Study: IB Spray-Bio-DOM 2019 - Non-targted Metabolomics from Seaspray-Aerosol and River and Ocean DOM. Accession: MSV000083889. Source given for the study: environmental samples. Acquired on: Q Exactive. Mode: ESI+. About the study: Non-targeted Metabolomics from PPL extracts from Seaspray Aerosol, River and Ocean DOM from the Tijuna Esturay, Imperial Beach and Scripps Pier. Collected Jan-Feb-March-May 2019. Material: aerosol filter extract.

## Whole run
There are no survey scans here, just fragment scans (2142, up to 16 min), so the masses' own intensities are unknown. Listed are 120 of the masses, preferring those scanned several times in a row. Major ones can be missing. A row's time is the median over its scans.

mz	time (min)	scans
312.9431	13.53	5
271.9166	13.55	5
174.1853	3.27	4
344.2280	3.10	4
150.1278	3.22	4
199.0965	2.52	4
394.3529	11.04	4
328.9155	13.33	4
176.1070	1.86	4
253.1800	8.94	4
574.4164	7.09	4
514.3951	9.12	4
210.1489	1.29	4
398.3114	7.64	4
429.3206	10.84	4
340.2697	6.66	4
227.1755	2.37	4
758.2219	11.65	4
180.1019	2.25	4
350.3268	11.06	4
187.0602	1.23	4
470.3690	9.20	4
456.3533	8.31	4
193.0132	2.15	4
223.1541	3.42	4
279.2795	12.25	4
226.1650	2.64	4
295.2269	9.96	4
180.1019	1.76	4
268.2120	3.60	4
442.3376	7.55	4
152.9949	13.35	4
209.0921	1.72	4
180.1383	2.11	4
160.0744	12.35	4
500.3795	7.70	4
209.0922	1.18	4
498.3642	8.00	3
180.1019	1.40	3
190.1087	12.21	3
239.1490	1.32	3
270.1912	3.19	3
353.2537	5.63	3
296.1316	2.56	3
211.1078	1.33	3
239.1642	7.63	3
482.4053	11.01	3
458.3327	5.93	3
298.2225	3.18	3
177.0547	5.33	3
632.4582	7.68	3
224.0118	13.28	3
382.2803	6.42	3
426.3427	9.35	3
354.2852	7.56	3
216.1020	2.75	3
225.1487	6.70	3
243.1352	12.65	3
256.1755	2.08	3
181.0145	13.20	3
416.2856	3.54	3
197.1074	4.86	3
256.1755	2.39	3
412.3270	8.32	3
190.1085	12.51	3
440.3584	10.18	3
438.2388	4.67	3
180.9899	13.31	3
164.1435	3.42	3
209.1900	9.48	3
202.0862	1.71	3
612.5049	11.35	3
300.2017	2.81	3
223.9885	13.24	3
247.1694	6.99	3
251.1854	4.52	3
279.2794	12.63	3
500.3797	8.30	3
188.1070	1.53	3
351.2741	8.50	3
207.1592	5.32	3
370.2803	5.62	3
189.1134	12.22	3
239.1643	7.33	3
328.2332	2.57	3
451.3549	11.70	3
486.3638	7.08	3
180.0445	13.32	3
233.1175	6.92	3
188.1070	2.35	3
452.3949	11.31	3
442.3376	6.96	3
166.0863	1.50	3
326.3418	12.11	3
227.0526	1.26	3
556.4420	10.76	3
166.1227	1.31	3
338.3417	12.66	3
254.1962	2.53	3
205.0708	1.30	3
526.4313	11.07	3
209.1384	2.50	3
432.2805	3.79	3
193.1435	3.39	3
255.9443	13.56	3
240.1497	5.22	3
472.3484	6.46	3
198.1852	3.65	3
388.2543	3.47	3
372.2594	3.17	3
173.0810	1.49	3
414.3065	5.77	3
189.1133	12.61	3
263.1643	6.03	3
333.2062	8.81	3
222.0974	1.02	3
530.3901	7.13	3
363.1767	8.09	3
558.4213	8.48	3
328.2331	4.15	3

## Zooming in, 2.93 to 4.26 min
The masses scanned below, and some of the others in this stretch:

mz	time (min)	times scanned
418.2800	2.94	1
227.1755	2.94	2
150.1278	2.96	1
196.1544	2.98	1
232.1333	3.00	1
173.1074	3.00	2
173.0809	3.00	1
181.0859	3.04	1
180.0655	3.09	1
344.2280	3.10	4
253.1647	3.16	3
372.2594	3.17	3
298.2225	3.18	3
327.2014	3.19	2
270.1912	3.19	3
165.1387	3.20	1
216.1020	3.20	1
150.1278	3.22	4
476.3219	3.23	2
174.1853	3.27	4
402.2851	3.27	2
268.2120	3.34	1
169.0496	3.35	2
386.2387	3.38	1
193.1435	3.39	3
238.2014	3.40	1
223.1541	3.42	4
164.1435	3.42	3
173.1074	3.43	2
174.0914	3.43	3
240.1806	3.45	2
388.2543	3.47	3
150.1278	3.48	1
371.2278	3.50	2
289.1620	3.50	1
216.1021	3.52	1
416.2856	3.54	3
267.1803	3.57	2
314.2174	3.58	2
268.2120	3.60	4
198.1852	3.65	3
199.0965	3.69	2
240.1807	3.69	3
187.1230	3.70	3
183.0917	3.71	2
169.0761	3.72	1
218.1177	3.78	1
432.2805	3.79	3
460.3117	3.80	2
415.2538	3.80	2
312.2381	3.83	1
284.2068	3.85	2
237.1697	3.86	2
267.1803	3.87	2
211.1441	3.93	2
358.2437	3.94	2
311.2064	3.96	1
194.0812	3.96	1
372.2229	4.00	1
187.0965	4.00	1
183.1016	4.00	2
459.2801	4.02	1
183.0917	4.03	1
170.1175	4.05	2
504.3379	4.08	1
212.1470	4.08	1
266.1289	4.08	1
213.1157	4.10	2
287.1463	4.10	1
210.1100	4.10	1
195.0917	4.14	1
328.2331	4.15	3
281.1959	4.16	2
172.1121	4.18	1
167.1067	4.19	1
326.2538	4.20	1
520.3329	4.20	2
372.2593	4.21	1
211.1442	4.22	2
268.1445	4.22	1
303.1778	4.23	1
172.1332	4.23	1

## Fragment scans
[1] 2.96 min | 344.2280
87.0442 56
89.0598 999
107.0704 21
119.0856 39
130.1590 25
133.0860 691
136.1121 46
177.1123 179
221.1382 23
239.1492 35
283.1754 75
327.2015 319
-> Tentatively heptaethylene glycol, OCCOCCOCCOCCOCCOCCOCCO (C14H30O8, [M+NH4]+). Estimated probability 0.56.
Assigned peaks:
- m/z 327.2015 C14H31O8+ loss of NH3
- m/z 283.1754 C12H27O7+ loss of C2H7NO
- m/z 177.1123 C8H17O4+
- m/z 133.0860 C6H13O3+
- m/z 89.0598 C4H9O2+
- m/z 87.0442 C4H7O2+
Possible structures for C14H30O8 [M+NH4]+ (probability):
- heptaethylene glycol, OCCOCCOCCOCCOCCOCCOCCO, p=0.56
- none of these, p=0.44

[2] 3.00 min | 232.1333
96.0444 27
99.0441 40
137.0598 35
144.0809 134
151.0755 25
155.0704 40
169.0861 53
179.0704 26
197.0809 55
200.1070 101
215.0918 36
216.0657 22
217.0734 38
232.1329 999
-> Ion C14H18NO2+, likely [M+H]+ of C14H17NO2; structure open. Estimated probability 0.70.
Assigned peaks:
- m/z 232.1329 C14H18NO2+ (precursor)
- m/z 200.1070 C13H14NO+ loss of CH4O
- m/z 151.0755 C9H11O2+ loss of C5H7N
- m/z 144.0809 C10H10N+ loss of C4H8O2
- m/z 137.0598 C8H9O2+ loss of C6H9N
- m/z 99.0441 C5H7O2+
- m/z 96.0444 C5H6NO+

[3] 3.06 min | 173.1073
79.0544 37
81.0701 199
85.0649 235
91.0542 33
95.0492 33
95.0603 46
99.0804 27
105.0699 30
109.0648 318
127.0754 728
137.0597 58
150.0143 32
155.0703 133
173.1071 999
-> Tentative composition C11H13N2+. The call may need more than this one scan. Some main peaks are unassigned, so the spectrum may be mixed.

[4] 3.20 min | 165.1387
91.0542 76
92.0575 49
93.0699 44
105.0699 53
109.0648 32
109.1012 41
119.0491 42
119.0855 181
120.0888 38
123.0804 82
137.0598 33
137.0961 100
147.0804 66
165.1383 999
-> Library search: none. No confident formula. Low-mass fragments fit 119.0855 C9H11+, 109.1012 C8H13+, 105.0699 C8H9+, 93.0699 C7H9+, 91.0542 C7H7+. Often a marker: 91.0542 (benzyl or tropylium); isomers are possible.

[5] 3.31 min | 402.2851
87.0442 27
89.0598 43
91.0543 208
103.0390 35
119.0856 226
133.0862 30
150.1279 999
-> Tentative composition C21H40NO6+. The call may need more than this one scan. Estimated probability 0.60.
Assigned peaks:
- m/z 150.1279 C10H16N+
- m/z 119.0856 C9H11+
- m/z 91.0543 C7H7+

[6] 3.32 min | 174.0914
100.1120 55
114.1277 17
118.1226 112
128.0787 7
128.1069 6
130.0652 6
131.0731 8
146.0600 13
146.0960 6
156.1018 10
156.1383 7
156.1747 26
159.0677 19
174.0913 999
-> Tentative composition C11H12NO+.

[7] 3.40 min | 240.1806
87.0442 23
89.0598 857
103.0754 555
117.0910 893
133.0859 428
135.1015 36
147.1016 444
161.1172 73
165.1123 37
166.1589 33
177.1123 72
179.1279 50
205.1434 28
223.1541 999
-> Tentatively 3,6,9,12-Tetraoxatetradecan-1-ol, CCOCCOCCOCCOCCO (C10H22O5, [M+NH4]+). Estimated probability 0.66. Class: Organooxygen compounds.
Assigned peaks:
- m/z 223.1541 C10H23O5+ loss of NH3
- m/z 179.1279 C8H19O4+ loss of C2H7NO
- m/z 177.1123 C8H17O4+
- m/z 161.1172 C8H17O3+
- m/z 147.1016 C7H15O3+
- m/z 117.0910 C6H13O2+
- m/z 103.0754 C5H11O2+
- m/z 89.0598 C4H9O2+
Possible structures for C10H22O5 [M+NH4]+ (probability):
- 3,6,9,12-Tetraoxatetradecan-1-ol, CCOCCOCCOCCOCCO, p=0.66
- none of these, p=0.34

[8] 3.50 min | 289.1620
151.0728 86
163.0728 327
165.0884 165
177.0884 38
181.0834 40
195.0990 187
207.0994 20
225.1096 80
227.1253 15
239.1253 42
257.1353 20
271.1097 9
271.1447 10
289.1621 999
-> Ion formula C12H26NaO6+; adduct and structure open. Another ion of the same compound would help confirm this.

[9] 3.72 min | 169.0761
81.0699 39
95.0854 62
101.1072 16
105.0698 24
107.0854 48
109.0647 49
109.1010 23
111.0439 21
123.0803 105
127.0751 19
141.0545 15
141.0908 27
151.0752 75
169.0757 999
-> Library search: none. No confident formula. Low-mass fragments fit 109.1010 C8H13+, 107.0854 C8H11+, 105.0698 C8H9+, 95.0854 C7H11+, 81.0699 C6H9+.

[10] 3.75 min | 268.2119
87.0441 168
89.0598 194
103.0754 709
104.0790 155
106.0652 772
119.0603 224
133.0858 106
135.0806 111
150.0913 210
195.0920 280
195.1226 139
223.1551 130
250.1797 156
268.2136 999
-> Tentative composition C12H30NO5+. This scan alone may not settle the call. Estimated probability 0.82.
Assigned peaks:
- m/z 268.2136 C12H30NO5+ (precursor)
- m/z 223.1551 C10H23O5+ loss of C2H7N
- m/z 195.1226 C8H19O5+ loss of C4H11N
- m/z 135.0806 C9H11O+
- m/z 133.0858 C6H13O3+
- m/z 103.0754 C5H11O2+
- m/z 89.0598 C4H9O2+
- m/z 87.0441 C4H7O2+

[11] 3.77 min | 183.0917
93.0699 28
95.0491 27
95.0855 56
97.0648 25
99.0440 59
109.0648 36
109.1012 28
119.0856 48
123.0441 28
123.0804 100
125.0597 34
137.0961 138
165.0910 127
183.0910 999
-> Ion formula C12H11N2+; adduct and structure open. Possibly formed in the source.

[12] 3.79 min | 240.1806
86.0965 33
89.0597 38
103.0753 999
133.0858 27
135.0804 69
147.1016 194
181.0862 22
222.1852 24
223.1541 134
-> Tetraglyme, COCCOCCOCCOCCOC; C10H22O5, [M+NH4]+. No standard was run. Estimated probability 0.96. Class: Organooxygen compounds.
Assigned peaks:
- m/z 223.1541 C10H23O5+ loss of NH3
- m/z 147.1016 C7H15O3+ from *CCOCCOCCOC
- m/z 103.0753 C5H11O2+ from *CCOCCOC
Possible structures for C10H22O5 [M+NH4]+ (probability):
- Tetraglyme, COCCOCCOCCOCCOC, p=0.96
- none of these, p=0.04

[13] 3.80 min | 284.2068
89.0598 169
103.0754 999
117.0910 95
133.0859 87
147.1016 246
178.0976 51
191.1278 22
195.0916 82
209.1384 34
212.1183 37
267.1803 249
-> Ion C12H30NO6+, likely [M+NH4]+ of C12H26O6; structure open. Estimated probability 0.98. Class: Organooxygen compounds.
Assigned peaks:
- m/z 267.1803 C12H27O6+ loss of NH3
- m/z 147.1016 C7H15O3+
- m/z 133.0859 C6H13O3+
- m/z 117.0910 C6H13O2+
- m/z 103.0754 C5H11O2+
- m/z 89.0598 C4H9O2+

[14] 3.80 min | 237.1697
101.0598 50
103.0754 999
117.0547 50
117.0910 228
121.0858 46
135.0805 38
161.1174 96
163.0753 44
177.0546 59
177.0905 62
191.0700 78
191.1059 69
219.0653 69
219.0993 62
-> Ion C11H25O5+, likely [M+H]+ of C11H24O5; structure open. Estimated probability 0.96. Class: Organooxygen compounds.
Assigned peaks:
- m/z 161.1174 C8H17O3+ loss of C3H8O2
- m/z 121.0858 C5H13O3+
- m/z 117.0910 C6H13O2+
- m/z 117.0547 C5H9O3+
- m/z 103.0754 C5H11O2+
- m/z 101.0598 C5H9O2+

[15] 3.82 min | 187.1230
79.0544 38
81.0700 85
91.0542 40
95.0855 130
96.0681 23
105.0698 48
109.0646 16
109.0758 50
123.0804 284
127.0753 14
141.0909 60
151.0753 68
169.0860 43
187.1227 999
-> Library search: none. No confident formula. Losses from the precursor: C6H6 to 109.0758. Low-mass fragments fit 109.0758 C6H9N2+, 105.0698 C8H9+, 95.0855 C7H11+, 91.0542 C7H7+, 81.0700 C6H9+, 79.0544 C6H7+.

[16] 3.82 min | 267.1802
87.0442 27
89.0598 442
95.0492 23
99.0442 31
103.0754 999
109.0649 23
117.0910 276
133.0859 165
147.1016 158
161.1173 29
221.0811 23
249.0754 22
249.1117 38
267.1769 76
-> [M+H]+ of C12H26O6; a weak lead is 2,5,8,11,14,17-Hexaoxaoctadecane, COCCOCCOCCOCCOCCOC or something close to it. Estimated probability 0.64. Class: Organooxygen compounds.
Assigned peaks:
- m/z 147.1016 C7H15O3+
- m/z 133.0859 C6H13O3+
- m/z 117.0910 C6H13O2+
- m/z 103.0754 C5H11O2+
- m/z 89.0598 C4H9O2+
Possible structures for C12H26O6 [M+H]+ (probability):
- 2,5,8,11,14,17-Hexaoxaoctadecane, COCCOCCOCCOCCOCCOC, p=0.31
- none of these, p=0.69

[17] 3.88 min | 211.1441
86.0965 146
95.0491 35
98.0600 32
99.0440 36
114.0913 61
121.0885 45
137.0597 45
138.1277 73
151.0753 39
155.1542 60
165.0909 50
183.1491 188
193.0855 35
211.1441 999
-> Tentative composition C11H19N2O2+. Estimated probability 0.87. Class: Carboxylic acids and derivatives.
Assigned peaks:
- m/z 211.1441 C11H19N2O2+ (precursor)
- m/z 183.1491 C10H19N2O+ loss of CO
- m/z 165.0909 C10H13O2+ loss of CH6N2
- m/z 155.1542 C9H19N2+ loss of C2O2
- m/z 151.0753 C9H11O2+ loss of C2H8N2
- m/z 138.1277 C9H16N+ loss of C2H3NO2
- m/z 137.0597 C8H9O2+ loss of C3H10N2
- m/z 121.0885 C8H11N+•
- m/z 114.0913 C6H12NO+ loss of C5H7NO
- m/z 99.0440 C5H7O2+
- m/z 98.0600 C5H8NO+
- m/z 95.0491 C6H7O+
- m/z 86.0965 C5H12N+

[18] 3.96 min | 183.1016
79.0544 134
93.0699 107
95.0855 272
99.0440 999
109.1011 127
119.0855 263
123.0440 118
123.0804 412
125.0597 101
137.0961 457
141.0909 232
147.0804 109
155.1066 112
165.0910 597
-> Ion formula C10H15O3+; adduct and structure open. Estimated probability 1.00.
Assigned peaks:
- m/z 165.0910 C10H13O2+ loss of H2O
- m/z 155.1066 C9H15O2+ loss of CO
- m/z 147.0804 C10H11O+ loss of 2 H2O
- m/z 141.0909 C8H13O2+ loss of C2H2O
- m/z 137.0961 C9H13O+ loss of CH2O2
- m/z 125.0597 C7H9O2+ loss of C3H6O
- m/z 123.0804 C8H11O+ loss of C2H4O2
- m/z 123.0440 C7H7O2+ loss of C3H8O
- m/z 119.0855 C9H11+ loss of CH2O2 + H2O
- m/z 109.1011 C8H13+ loss of C2H2O3
- m/z 99.0440 C5H7O2+ loss of C5H8O
- m/z 95.0855 C7H11+ loss of C3H4O3
- m/z 93.0699 C7H9+ loss of C3H6O3
- m/z 79.0544 C6H7+

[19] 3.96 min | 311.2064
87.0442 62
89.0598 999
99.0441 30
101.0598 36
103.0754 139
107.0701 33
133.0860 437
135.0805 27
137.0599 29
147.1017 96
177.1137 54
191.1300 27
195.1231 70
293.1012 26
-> Tentative composition C14H31O7+. Estimated probability 0.66.
Assigned peaks:
- m/z 195.1231 C8H19O5+
- m/z 147.1017 C7H15O3+
- m/z 133.0860 C6H13O3+
- m/z 103.0754 C5H11O2+
- m/z 89.0598 C4H9O2+
- m/z 87.0442 C4H7O2+

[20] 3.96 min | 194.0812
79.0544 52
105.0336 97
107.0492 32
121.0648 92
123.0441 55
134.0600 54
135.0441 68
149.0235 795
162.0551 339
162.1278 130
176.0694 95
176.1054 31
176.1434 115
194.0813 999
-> Ion C10H12NO3+, likely [M+H]+ of C10H11NO3; structure open. Estimated probability 0.89.
Assigned peaks:
- m/z 194.0813 C10H12NO3+ (precursor)
- m/z 162.0551 C9H8NO2+ loss of CH4O
- m/z 149.0235 C8H5O3+ loss of C2H7N
- m/z 135.0441 C8H7O2+ loss of C2H5NO
- m/z 134.0600 C8H8NO+ loss of C2H4O2
- m/z 123.0441 C7H7O2+ loss of C3H5NO
- m/z 121.0648 C8H9O+ loss of C2H3NO2
- m/z 107.0492 C7H7O+ loss of C3H5NO2
- m/z 105.0336 C7H5O+ loss of C3H7NO2
- m/z 79.0544 C6H7+

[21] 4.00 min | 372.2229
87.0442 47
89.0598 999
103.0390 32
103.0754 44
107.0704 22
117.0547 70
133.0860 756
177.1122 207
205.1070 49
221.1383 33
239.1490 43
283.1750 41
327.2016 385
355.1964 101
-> Ion C15H34NO9+, likely [M+NH4]+ of C15H30O9; structure open. Estimated probability 0.97. Class: Carboxylic acids and derivatives.
Assigned peaks:
- m/z 355.1964 C15H31O9+ loss of NH3
- m/z 327.2016 C14H31O8+ loss of CH3NO
- m/z 283.1750 C12H27O7+ loss of C3H7NO2
- m/z 239.1490 C10H23O6+
- m/z 177.1122 C8H17O4+
- m/z 133.0860 C6H13O3+
- m/z 117.0547 C5H9O3+
- m/z 103.0754 C5H11O2+
- m/z 89.0598 C4H9O2+
- m/z 87.0442 C4H7O2+
Possible structures for C15H30O9 [M+NH4]+ (probability):
- O=C(O)CCOCCOCCOCCOCCOCCOCCO, p=0.43
- COC(=O)COCCOCCOCCOCCOCCOCCO, p=0.09
- none of these, p=0.48

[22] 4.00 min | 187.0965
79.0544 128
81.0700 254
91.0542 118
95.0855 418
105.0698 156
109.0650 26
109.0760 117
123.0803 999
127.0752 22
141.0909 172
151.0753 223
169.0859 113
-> Ion C9H15O4+, likely [M+H]+ of C9H14O4; structure open. Estimated probability 0.88.
Assigned peaks:
- m/z 169.0859 C9H13O3+ loss of H2O
- m/z 151.0753 C9H11O2+ loss of 2 H2O
- m/z 141.0909 C8H13O2+ loss of CH2O2
- m/z 123.0803 C8H11O+ loss of CH2O2 + H2O
- m/z 105.0698 C8H9+
- m/z 95.0855 C7H11+ loss of C2H4O4
- m/z 91.0542 C7H7+
- m/z 81.0700 C6H9+
- m/z 79.0544 C6H7+

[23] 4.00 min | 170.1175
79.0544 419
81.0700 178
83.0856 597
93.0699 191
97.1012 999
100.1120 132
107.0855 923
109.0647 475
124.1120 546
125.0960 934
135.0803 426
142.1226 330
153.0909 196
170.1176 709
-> Ion formula C9H16NO2+; adduct and structure open. Estimated probability 1.00.
Assigned peaks:
- m/z 170.1176 C9H16NO2+ (precursor)
- m/z 153.0909 C9H13O2+ loss of NH3
- m/z 142.1226 C8H16NO+ loss of CO
- m/z 135.0803 C9H11O+ loss of H2O + NH3
- m/z 125.0960 C8H13O+ loss of CH3NO
- m/z 124.1120 C8H14N+ loss of CH2O2
- m/z 109.0647 C7H9O+ loss of C2H7NO
- m/z 107.0855 C8H11+ loss of CH5NO2
- m/z 100.1120 C6H14N+ loss of C3H2O2
- m/z 97.1012 C7H13+ loss of C2H3NO2
- m/z 93.0699 C7H9+ loss of C2H7NO2
- m/z 83.0856 C6H11+ loss of C3H5NO2
- m/z 81.0700 C6H9+ loss of C3H7NO2
- m/z 79.0544 C6H7+ loss of C3H9NO2
Possible structures for C9H17NO3 [M+H-H2O]+ (probability):
- 9-amino-9-oxononanoic acid, NC(=O)CCCCCCCC(=O)O, p=0.10
- none of these, p=0.90

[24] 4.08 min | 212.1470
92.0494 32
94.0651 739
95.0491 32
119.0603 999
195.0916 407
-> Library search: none. No confident formula. Low-mass fragments fit 94.0651 C6H8N+.

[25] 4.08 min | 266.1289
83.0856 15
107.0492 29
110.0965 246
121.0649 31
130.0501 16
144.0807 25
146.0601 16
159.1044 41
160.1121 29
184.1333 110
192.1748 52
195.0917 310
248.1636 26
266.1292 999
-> Tentative composition C16H16N3O+. The call may need more than this one scan.

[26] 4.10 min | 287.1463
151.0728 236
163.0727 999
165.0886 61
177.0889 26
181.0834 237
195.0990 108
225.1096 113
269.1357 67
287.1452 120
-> Tentative composition C12H24NaO6+. Another ion of the same compound would help confirm this. Some main peaks are unassigned, so the spectrum may be mixed.

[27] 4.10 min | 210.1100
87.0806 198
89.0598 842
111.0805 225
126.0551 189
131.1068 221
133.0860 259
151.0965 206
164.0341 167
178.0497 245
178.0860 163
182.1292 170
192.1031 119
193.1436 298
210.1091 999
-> Tentative composition C9H17NNaO3+. Another ion of the same compound would help confirm this. Estimated probability 0.88.
Assigned peaks:
- m/z 210.1091 C9H17NNaO3+ (precursor)
- m/z 133.0860 C6H13O3+ loss of C3H4NNa
- m/z 131.1068 C7H15O2+ loss of C2H2NNaO
- m/z 126.0551 C6H8NO2+
- m/z 111.0805 C7H11O+ loss of C2H6NNaO2
- m/z 89.0598 C4H9O2+
- m/z 87.0806 C5H11O+

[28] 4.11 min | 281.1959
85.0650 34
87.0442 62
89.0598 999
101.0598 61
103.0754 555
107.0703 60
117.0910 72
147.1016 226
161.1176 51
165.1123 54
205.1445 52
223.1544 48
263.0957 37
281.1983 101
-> Ion C13H29O6+, likely [M+H]+ of C13H28O6; structure open. Estimated probability 0.98. Class: Organooxygen compounds.
Assigned peaks:
- m/z 281.1983 C13H29O6+ (precursor)
- m/z 223.1544 C10H23O5+ loss of C3H6O
- m/z 205.1445 C10H21O4+ loss of C3H8O2
- m/z 165.1123 C7H17O4+
- m/z 161.1176 C8H17O3+
- m/z 147.1016 C7H15O3+
- m/z 117.0910 C6H13O2+
- m/z 107.0703 C4H11O3+
- m/z 103.0754 C5H11O2+
- m/z 101.0598 C5H9O2+
- m/z 89.0598 C4H9O2+
- m/z 87.0442 C4H7O2+

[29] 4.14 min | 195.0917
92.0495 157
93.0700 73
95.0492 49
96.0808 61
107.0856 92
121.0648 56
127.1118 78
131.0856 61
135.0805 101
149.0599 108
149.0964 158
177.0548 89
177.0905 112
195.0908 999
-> Ion formula C13H11N2+; adduct and structure open.

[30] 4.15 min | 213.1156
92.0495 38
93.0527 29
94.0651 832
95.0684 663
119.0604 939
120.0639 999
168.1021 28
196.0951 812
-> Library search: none. No confident formula. Low-mass fragments fit 94.0651 C6H8N+.

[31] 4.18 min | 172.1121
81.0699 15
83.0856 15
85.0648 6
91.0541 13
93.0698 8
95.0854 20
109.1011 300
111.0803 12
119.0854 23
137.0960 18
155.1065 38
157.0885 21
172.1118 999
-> Tentative composition C12H14N+.

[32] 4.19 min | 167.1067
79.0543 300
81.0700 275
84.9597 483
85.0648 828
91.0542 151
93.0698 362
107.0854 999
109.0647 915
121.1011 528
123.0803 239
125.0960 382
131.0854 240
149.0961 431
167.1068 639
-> Ion formula C10H15O2+; adduct and structure open. Estimated probability 1.00.
Assigned peaks:
- m/z 167.1068 C10H15O2+ (precursor)
- m/z 149.0961 C10H13O+ loss of H2O
- m/z 131.0854 C10H11+ loss of 2 H2O
- m/z 125.0960 C8H13O+ loss of C2H2O
- m/z 123.0803 C8H11O+ loss of C2H4O
- m/z 121.1011 C9H13+ loss of CH2O2
- m/z 109.0647 C7H9O+ loss of C3H6O
- m/z 107.0854 C8H11+ loss of C2H4O2
- m/z 93.0698 C7H9+ loss of C3H6O2
- m/z 91.0542 C7H7+ loss of C3H8O2
- m/z 85.0648 C5H9O+ loss of C5H6O
- m/z 81.0700 C6H9+ loss of C4H6O2
- m/z 79.0543 C6H7+ loss of C4H8O2

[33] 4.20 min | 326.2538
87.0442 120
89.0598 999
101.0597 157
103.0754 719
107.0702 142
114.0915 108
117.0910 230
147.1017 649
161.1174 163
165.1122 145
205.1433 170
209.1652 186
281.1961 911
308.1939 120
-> Tentative composition C15H36NO6+. Estimated probability 0.59.
Assigned peaks:
- m/z 281.1961 C13H29O6+ loss of C2H7N
- m/z 165.1122 C7H17O4+
- m/z 161.1174 C8H17O3+
- m/z 147.1017 C7H15O3+
- m/z 117.0910 C6H13O2+
- m/z 107.0702 C4H11O3+
- m/z 103.0754 C5H11O2+
- m/z 101.0597 C5H9O2+
- m/z 89.0598 C4H9O2+
- m/z 87.0442 C4H7O2+

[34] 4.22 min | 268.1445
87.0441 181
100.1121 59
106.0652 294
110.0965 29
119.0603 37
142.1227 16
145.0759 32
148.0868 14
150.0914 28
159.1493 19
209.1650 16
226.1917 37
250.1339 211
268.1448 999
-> Ion C16H18N3O+, likely [M+H]+ of C16H17N3O; structure open. Estimated probability 0.94.
Assigned peaks:
- m/z 268.1448 C16H18N3O+ (precursor)
- m/z 250.1339 C16H16N3+ loss of H2O
- m/z 150.0914 C9H12NO+
- m/z 148.0868 C8H10N3+
- m/z 145.0759 C9H9N2+
- m/z 119.0603 C7H7N2+
- m/z 110.0965 C7H12N+
- m/z 106.0652 C7H8N+

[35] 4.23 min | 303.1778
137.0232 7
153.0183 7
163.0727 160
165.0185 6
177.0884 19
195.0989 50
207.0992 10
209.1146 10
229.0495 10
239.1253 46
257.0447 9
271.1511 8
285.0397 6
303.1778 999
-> Elutes with scan 28, and the two masses fit one molecule, C13H28O6, as [M+H]+ there and [M+Na]+ here. That would make the ion C13H28NaO6+.
Assigned peaks:
- m/z 303.1778 C13H28NaO6+ (precursor)
- m/z 271.1511 C12H24NaO5+ loss of CH4O

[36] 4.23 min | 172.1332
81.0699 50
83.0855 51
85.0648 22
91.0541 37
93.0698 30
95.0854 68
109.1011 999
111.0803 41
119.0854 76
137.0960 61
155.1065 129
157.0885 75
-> Ion C9H18NO2+, likely [M+NH4]+ of C9H14O2; structure open. Estimated probability 0.83.
Assigned peaks:
- m/z 155.1065 C9H15O2+ loss of NH3
- m/z 137.0960 C9H13O+ loss of H2O + NH3
- m/z 119.0854 C9H11+ loss of 2 H2O + NH3
- m/z 111.0803 C7H11O+ loss of C2H7NO
- m/z 109.1011 C8H13+ loss of CH5NO2
- m/z 95.0854 C7H11+ loss of C2H7NO2
- m/z 83.0855 C6H11+ loss of C3H7NO2
- m/z 81.0699 C6H9+ loss of C3H9NO2

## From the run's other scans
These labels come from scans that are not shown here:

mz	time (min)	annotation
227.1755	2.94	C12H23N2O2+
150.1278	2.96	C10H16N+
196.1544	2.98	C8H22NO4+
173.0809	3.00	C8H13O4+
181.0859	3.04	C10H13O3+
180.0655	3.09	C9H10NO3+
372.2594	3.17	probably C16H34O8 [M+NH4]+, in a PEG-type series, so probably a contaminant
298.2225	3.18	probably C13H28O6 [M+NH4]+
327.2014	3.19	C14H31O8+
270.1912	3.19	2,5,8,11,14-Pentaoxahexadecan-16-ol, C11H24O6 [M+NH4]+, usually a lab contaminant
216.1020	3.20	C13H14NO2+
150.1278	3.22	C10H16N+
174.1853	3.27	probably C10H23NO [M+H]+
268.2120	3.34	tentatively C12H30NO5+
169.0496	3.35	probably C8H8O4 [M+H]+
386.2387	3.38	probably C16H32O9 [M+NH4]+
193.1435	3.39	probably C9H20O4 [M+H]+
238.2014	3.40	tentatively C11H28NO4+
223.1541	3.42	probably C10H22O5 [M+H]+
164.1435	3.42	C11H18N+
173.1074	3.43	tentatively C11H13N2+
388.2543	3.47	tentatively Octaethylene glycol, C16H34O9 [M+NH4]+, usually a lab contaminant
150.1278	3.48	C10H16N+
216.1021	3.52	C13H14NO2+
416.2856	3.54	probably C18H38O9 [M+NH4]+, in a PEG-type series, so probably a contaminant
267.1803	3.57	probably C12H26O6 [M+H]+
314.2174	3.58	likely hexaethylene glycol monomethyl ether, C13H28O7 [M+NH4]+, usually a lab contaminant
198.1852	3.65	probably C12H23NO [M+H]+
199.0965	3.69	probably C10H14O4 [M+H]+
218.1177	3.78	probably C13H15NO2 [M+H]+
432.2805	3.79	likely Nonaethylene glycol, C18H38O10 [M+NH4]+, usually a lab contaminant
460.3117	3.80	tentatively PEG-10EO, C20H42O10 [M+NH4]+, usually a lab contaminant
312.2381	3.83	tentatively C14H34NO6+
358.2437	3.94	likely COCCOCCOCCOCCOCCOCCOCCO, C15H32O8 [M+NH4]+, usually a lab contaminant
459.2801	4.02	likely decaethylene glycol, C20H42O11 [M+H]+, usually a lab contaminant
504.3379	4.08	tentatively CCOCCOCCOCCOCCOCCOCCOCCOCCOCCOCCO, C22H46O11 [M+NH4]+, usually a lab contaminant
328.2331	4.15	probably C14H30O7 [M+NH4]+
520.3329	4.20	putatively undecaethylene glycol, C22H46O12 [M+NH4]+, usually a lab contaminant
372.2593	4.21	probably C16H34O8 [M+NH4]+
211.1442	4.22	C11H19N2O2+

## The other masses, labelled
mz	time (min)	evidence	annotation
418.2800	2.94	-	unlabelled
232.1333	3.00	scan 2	probably C14H17NO2 [M+H]+
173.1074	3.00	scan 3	tentatively C11H13N2+ (the spectrum may be mixed)
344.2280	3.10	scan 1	tentatively heptaethylene glycol, C14H30O8 [M+NH4]+, usually a lab contaminant
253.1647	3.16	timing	probably [M+H]+ of the molecule that gives 270.1912 (2,5,8,11,14-Pentaoxahexadecan-16-ol), usually a lab contaminant
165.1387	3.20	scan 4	unlabelled
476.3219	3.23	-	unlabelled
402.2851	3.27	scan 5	tentatively C21H40NO6+
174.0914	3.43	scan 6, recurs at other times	tentatively C11H12NO+ (perhaps background, or a peak's tail)
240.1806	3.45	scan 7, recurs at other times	tentatively 3,6,9,12-Tetraoxatetradecan-1-ol, C10H22O5 [M+NH4]+, usually a lab contaminant (perhaps background, or a peak's tail)
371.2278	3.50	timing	probably [M+H]+ of the molecule that gives 388.2543 (tentatively Octaethylene glycol), usually a lab contaminant
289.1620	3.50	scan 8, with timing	probably [M+Na]+ of the molecule that gives 267.1803 (C12H26O6)
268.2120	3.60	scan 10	tentatively C12H30NO5+
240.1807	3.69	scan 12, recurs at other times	Tetraglyme, C10H22O5 [M+NH4]+, usually a lab contaminant (perhaps background, or a peak's tail)
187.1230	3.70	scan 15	unlabelled
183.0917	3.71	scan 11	probably C12H11N2+
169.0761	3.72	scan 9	unlabelled
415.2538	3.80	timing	probably [M+H]+ of the molecule that gives 432.2805 (likely Nonaethylene glycol), usually a lab contaminant
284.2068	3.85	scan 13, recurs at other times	probably C12H26O6 [M+NH4]+ (perhaps background, or a peak's tail)
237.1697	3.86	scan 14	probably C11H24O5 [M+H]+
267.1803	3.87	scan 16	tentatively 2,5,8,11,14,17-Hexaoxaoctadecane or an isomer, C12H26O6 [M+H]+, usually a lab contaminant
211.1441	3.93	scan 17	tentatively C11H19N2O2+
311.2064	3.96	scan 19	tentatively C14H31O7+
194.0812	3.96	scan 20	probably C10H11NO3 [M+H]+
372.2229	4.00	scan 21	probably C15H30O9 [M+NH4]+
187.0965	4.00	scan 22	probably C9H14O4 [M+H]+
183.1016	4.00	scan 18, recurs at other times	C10H15O3+ (perhaps background, or a peak's tail)
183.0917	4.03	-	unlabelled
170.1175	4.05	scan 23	C9H16NO2+
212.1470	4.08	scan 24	unlabelled
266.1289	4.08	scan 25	tentatively C16H16N3O+
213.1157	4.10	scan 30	unlabelled
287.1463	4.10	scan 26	tentatively C12H24NaO6+ (the spectrum may be mixed)
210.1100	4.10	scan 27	tentatively C9H17NNaO3+
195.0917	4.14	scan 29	probably C13H11N2+
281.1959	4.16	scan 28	probably C13H28O6 [M+H]+
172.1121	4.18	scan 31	tentatively C12H14N+
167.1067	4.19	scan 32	C10H15O2+
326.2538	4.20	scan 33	tentatively C15H36NO6+
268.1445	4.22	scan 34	probably C16H17N3O [M+H]+
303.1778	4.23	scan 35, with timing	probably [M+Na]+ of the molecule that gives 281.1959 (C13H28O6)
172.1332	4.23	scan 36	probably C9H14O2 [M+NH4]+

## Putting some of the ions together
- At 3.19 min, 2 masses probably come from one molecule, 2,5,8,11,14-Pentaoxahexadecan-16-ol (C11H24O6), usually a lab contaminant: 270.1912 [M+NH4]+ and 253.1647 [M+H]+.
- At 3.47 min, 2 masses probably come from one molecule, tentatively Octaethylene glycol (C16H34O9), usually a lab contaminant: 388.2543 [M+NH4]+ and 371.2278 [M+H]+.
- At 3.57 min, 2 masses probably come from one molecule, C12H26O6: 267.1803 [M+H]+ and 289.1620 [M+Na]+.
- At 3.79 min, 2 masses probably come from one molecule, likely Nonaethylene glycol (C18H38O10), usually a lab contaminant: 432.2805 [M+NH4]+ and 415.2538 [M+H]+.
- At 4.16 min, 2 masses probably come from one molecule, C13H28O6: 281.1959 [M+H]+ and 303.1778 [M+Na]+.